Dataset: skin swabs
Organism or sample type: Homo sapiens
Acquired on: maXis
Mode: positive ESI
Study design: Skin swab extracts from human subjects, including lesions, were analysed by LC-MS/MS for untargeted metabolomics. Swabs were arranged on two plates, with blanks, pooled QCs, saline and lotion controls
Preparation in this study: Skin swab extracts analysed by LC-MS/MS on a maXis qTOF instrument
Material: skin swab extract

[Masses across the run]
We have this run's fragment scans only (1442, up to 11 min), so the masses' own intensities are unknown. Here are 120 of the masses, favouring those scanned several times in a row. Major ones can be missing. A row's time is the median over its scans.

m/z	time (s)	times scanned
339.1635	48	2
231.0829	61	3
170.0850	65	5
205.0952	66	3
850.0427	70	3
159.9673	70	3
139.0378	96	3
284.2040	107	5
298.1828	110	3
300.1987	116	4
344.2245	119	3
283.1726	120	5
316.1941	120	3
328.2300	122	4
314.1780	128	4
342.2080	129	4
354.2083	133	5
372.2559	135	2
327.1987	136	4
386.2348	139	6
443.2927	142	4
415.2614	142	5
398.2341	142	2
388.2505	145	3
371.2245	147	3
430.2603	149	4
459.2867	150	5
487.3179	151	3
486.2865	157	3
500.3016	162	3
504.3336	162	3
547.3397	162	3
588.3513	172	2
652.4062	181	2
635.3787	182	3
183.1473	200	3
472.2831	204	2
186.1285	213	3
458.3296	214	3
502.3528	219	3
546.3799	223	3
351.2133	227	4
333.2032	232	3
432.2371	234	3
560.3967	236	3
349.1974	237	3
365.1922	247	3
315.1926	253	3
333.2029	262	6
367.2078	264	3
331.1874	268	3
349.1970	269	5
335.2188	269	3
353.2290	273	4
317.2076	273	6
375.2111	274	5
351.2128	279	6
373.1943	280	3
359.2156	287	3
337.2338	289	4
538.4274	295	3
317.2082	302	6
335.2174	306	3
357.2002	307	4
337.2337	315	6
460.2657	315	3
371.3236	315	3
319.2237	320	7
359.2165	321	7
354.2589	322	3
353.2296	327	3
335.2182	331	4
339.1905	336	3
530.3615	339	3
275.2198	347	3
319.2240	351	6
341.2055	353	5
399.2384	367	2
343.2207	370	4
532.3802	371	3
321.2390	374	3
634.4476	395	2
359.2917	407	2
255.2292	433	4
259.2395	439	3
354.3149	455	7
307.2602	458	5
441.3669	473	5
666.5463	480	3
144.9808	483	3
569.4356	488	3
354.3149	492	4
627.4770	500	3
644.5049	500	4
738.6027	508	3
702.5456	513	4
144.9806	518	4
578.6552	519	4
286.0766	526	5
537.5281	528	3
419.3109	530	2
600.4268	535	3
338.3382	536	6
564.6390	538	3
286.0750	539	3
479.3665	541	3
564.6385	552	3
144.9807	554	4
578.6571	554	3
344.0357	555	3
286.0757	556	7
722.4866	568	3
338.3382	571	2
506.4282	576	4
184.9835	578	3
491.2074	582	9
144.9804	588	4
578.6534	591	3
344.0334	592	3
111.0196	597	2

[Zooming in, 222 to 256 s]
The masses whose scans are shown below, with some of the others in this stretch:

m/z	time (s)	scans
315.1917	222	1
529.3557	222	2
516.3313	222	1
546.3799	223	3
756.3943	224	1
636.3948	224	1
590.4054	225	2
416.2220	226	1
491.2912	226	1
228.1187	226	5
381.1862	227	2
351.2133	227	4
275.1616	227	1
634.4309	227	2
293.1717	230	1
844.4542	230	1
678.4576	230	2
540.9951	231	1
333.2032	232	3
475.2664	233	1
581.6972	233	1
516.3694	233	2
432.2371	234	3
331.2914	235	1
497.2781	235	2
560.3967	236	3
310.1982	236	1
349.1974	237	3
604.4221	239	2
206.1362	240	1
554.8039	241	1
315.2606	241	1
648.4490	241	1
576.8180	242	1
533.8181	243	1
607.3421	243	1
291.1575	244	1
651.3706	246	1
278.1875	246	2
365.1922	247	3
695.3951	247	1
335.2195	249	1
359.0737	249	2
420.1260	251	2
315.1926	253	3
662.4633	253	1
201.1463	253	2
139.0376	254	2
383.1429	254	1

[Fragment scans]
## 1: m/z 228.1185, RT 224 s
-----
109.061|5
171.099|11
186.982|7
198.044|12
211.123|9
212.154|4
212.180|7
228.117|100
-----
Best ion formula, uncertain: C9H19NNaO4+. Another ion of the same compound would help confirm this.

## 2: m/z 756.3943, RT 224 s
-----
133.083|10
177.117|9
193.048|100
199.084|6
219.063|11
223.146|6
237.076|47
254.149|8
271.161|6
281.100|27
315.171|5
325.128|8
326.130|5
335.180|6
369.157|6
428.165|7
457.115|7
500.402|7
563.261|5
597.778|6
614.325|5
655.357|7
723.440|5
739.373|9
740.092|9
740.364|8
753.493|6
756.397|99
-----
Best ion formula, uncertain: C34H62NO17+. A better scan would help confirm this. (p = 0.65).
Annotated peaks:
  193.048 C10H9O4+
  219.063 C12H11O4+
  223.146 C17H19+
  237.076 C12H13O5+
  281.100 C14H17O6+
  315.171 C23H23O+
  325.128 C16H21O7+
  335.180 C26H23+
  457.115 C16H25O15+
  655.357 C30H55O15+
  739.373 C34H59O17+ loss of NH3
  740.364 C33H58NO17+ loss of CH4
  756.397 C34H62NO17+ precursor

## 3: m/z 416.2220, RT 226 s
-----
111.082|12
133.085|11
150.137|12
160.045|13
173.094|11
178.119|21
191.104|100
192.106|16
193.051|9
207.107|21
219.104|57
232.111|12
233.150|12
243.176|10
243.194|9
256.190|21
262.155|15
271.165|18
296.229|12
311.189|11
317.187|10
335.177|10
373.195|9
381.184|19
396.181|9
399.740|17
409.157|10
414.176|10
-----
Neutral losses: H2O + NH3 to 381.184. By mass alone: 111.082 C7H11O+.

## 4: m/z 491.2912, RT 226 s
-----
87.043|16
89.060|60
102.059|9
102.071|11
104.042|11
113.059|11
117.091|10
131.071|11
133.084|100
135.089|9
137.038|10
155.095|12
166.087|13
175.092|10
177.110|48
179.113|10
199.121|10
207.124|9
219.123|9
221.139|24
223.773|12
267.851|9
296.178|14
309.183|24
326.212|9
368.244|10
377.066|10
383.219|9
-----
By mass alone: 89.060 C4H9O2+, 87.043 C4H7O2+. Possible markers: 89.060 (polyethylene glycol unit).

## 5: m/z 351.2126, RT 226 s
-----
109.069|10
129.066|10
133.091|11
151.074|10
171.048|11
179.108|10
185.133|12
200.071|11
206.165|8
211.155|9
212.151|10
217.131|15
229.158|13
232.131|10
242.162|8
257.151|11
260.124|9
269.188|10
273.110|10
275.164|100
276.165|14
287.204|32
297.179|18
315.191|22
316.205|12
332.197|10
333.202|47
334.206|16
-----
Best ion formula, uncertain: C20H31O5+. A better scan would help confirm this. (p = 0.89).
Annotated peaks:
  151.074 C9H11O2+
  179.108 C11H15O2+
  185.133 C14H17+
  229.158 C16H21O+
  257.151 C17H21O2+
  269.188 C19H25O+
  275.164 C17H23O3+ loss of C3H8O2
  333.202 C20H29O4+ loss of H2O

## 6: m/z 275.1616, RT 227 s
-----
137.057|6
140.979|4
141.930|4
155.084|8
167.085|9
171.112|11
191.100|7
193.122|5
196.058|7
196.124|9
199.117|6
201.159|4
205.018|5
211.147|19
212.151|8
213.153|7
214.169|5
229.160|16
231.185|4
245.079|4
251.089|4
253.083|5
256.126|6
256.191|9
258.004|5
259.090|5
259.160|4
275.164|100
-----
Best ion formula, uncertain: C17H23O3+. A better scan would help confirm this.

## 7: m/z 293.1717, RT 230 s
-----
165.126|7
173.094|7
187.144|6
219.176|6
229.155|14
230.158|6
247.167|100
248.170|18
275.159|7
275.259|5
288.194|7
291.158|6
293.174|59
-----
Likely formula C17H24O4 ([M+H]+, ion C17H25O4+). A better scan would help confirm this. (p = 0.77).
Annotated peaks:
  165.126 C11H17O+
  173.094 C12H13O+
  219.176 C15H23O+ loss of C2H2O3
  247.167 C16H23O2+ loss of CH2O2
  293.174 C17H25O4+ precursor

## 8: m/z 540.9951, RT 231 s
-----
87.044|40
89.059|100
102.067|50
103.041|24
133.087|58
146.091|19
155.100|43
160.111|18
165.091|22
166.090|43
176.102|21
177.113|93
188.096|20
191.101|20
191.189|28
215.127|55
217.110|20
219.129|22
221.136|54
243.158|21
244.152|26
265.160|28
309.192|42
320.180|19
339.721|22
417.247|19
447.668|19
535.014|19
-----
By mass alone: 89.059 C4H9O2+, 87.044 C4H7O2+. Possible markers: 89.059 (polyethylene glycol unit).

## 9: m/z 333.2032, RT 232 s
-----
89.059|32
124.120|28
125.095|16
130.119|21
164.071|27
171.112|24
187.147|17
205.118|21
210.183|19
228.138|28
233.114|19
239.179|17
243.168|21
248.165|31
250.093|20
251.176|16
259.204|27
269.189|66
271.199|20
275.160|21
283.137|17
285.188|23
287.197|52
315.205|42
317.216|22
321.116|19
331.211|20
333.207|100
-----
Best ion formula, uncertain: C20H29O4+. A better scan would help confirm this.

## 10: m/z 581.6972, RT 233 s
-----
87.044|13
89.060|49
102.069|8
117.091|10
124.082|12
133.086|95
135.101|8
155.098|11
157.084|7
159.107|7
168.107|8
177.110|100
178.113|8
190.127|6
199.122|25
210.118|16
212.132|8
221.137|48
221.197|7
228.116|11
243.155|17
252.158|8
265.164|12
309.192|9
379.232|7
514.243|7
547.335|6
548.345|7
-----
By mass alone: 135.101 C6H15O3+, 89.060 C4H9O2+, 87.044 C4H7O2+. Possible markers: 89.060 (polyethylene glycol unit).

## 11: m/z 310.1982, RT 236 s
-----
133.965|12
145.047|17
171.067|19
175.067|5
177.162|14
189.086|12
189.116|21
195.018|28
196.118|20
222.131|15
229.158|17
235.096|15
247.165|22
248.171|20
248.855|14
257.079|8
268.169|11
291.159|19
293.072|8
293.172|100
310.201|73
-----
Best ion formula, uncertain: C17H28NO4+. Another ion of the same compound would help confirm this.

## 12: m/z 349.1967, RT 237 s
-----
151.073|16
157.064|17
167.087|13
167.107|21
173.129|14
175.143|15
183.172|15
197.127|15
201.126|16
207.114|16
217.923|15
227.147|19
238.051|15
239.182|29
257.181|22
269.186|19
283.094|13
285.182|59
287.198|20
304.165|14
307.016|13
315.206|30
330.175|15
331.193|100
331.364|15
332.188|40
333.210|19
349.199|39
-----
Best ion formula, uncertain: C20H29O5+. A better scan would help confirm this. Some main peaks are unassigned, so the spectrum may be mixed.

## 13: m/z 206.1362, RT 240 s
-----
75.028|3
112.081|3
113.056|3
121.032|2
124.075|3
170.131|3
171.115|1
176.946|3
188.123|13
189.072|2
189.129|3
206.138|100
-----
Composition C9H20NO4+; not identified further. A better scan would help confirm this.

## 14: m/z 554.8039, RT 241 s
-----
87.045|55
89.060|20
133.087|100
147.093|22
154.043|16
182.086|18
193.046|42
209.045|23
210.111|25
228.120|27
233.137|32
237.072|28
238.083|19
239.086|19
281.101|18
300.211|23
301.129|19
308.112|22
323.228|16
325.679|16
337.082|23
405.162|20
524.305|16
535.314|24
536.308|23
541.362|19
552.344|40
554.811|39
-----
By mass alone: 89.060 C4H9O2+, 87.045 C4H7O2+. Possible markers: 89.060 (polyethylene glycol unit).

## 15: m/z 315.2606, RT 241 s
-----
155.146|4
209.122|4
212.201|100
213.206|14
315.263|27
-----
Best ion formula, uncertain: C17H35N2O3+. A better scan would help confirm this. (p = 0.87).
Chance of each structure for C17H34N2O3 [M+H]+:
  0.42 2-[3-(decanoylamino)propyl-dimethylazaniumyl]acetate, CCCCCCCCCC(=O)NCCC[N+](C)(C)CC(=O)[O-]
  0.58 not listed
Annotated peaks:
  212.201 C13H26NO+
  315.263 C17H35N2O3+ precursor

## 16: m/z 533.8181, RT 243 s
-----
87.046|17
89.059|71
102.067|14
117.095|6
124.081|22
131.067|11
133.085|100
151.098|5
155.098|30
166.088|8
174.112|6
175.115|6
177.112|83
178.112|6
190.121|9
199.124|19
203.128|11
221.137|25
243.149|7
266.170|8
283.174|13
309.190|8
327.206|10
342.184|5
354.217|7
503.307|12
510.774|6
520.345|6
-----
By mass alone: 89.059 C4H9O2+, 87.046 C4H7O2+. Possible markers: 89.059 (polyethylene glycol unit).

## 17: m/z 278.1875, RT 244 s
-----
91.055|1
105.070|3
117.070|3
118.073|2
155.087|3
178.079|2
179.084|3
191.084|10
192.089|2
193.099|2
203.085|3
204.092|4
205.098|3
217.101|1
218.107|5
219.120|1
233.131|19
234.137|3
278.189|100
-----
Best ion formula, uncertain: C20H24N+. A better scan would help confirm this. (p = 0.84).
Annotated peaks:
  91.055 C7H7+
  105.070 C8H9+
  117.070 C9H9+
  155.087 C12H11+
  179.084 C14H11+ loss of C6H13N
  191.084 C15H11+ loss of C5H13N
  193.099 C15H13+ loss of C5H11N
  205.098 C16H13+ loss of C4H11N
  233.131 C18H17+ loss of C2H7N
  278.189 C20H24N+ precursor

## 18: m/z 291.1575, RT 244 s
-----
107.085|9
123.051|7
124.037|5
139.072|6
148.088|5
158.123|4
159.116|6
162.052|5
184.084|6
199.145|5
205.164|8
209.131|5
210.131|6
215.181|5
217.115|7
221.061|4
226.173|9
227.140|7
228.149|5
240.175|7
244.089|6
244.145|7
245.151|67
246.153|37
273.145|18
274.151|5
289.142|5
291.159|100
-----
Best ion formula, uncertain: C17H23O4+.

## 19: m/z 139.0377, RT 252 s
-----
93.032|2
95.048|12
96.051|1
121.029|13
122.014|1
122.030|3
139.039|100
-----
Composition C7H7O3+; not identified further. (p = 0.98).
Annotated peaks:
  93.032 C6H5O+ loss of CH2O2
  95.048 C6H7O+ loss of CO2
  121.029 C7H5O2+ loss of H2O
  139.039 C7H7O3+ precursor

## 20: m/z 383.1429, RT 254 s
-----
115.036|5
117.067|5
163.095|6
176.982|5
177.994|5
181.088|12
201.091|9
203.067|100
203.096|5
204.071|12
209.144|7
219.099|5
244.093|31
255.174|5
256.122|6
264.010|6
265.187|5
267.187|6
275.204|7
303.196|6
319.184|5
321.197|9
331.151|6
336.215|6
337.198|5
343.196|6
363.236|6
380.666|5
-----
Best ion formula, uncertain: C20H24NaO6+. Another ion of the same compound would help confirm this. (p = 0.71).
Annotated peaks:
  115.036 C3H8NaO3+
  163.095 C7H15O4+
  181.088 C10H13O3+
  201.091 C13H13O2+
  203.067 C10H12NaO3+

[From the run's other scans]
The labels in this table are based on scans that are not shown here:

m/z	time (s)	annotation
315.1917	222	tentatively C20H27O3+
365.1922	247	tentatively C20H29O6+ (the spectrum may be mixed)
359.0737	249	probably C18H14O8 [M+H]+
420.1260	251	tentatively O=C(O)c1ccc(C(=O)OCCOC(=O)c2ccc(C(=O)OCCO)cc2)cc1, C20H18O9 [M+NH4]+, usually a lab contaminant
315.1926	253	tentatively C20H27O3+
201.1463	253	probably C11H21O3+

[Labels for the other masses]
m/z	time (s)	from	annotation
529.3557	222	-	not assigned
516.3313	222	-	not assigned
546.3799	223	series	likely a PEG-type polymer or detergent, one of a series 44.026 Da apart in neutral mass
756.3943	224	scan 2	tentatively C34H62NO17+
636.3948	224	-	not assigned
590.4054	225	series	likely a PEG-type polymer or detergent, one of a series 44.026 Da apart in neutral mass
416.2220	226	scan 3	not assigned
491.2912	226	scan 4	not assigned
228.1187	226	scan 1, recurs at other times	tentatively C9H19NNaO4+ (perhaps background, or a peak's tail)
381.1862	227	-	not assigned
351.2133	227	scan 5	tentatively C20H31O5+
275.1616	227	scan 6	tentatively C17H23O3+
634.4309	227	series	likely a PEG-type polymer or detergent, one of a series 44.026 Da apart in neutral mass
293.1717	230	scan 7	probably C17H24O4 [M+H]+
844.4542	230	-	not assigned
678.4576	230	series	likely a PEG-type polymer or detergent, one of a series 44.026 Da apart in neutral mass
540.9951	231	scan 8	not assigned
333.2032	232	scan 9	tentatively C20H29O4+
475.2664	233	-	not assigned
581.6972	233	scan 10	not assigned
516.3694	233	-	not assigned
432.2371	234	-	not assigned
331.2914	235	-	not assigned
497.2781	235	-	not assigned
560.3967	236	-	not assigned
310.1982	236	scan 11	tentatively C17H28NO4+
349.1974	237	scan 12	tentatively C20H29O5+ (the spectrum may be mixed)
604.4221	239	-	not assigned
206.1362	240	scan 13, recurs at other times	probably C9H20NO4+ (perhaps background, or a peak's tail)
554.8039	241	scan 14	not assigned
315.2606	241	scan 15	tentatively C17H35N2O3+
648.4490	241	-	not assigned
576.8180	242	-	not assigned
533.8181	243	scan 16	not assigned
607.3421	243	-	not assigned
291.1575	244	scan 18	tentatively C17H23O4+
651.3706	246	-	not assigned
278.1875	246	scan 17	tentatively C20H24N+
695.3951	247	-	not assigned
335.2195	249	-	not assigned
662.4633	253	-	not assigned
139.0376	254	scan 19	C7H7O3+
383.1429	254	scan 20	tentatively C20H24NaO6+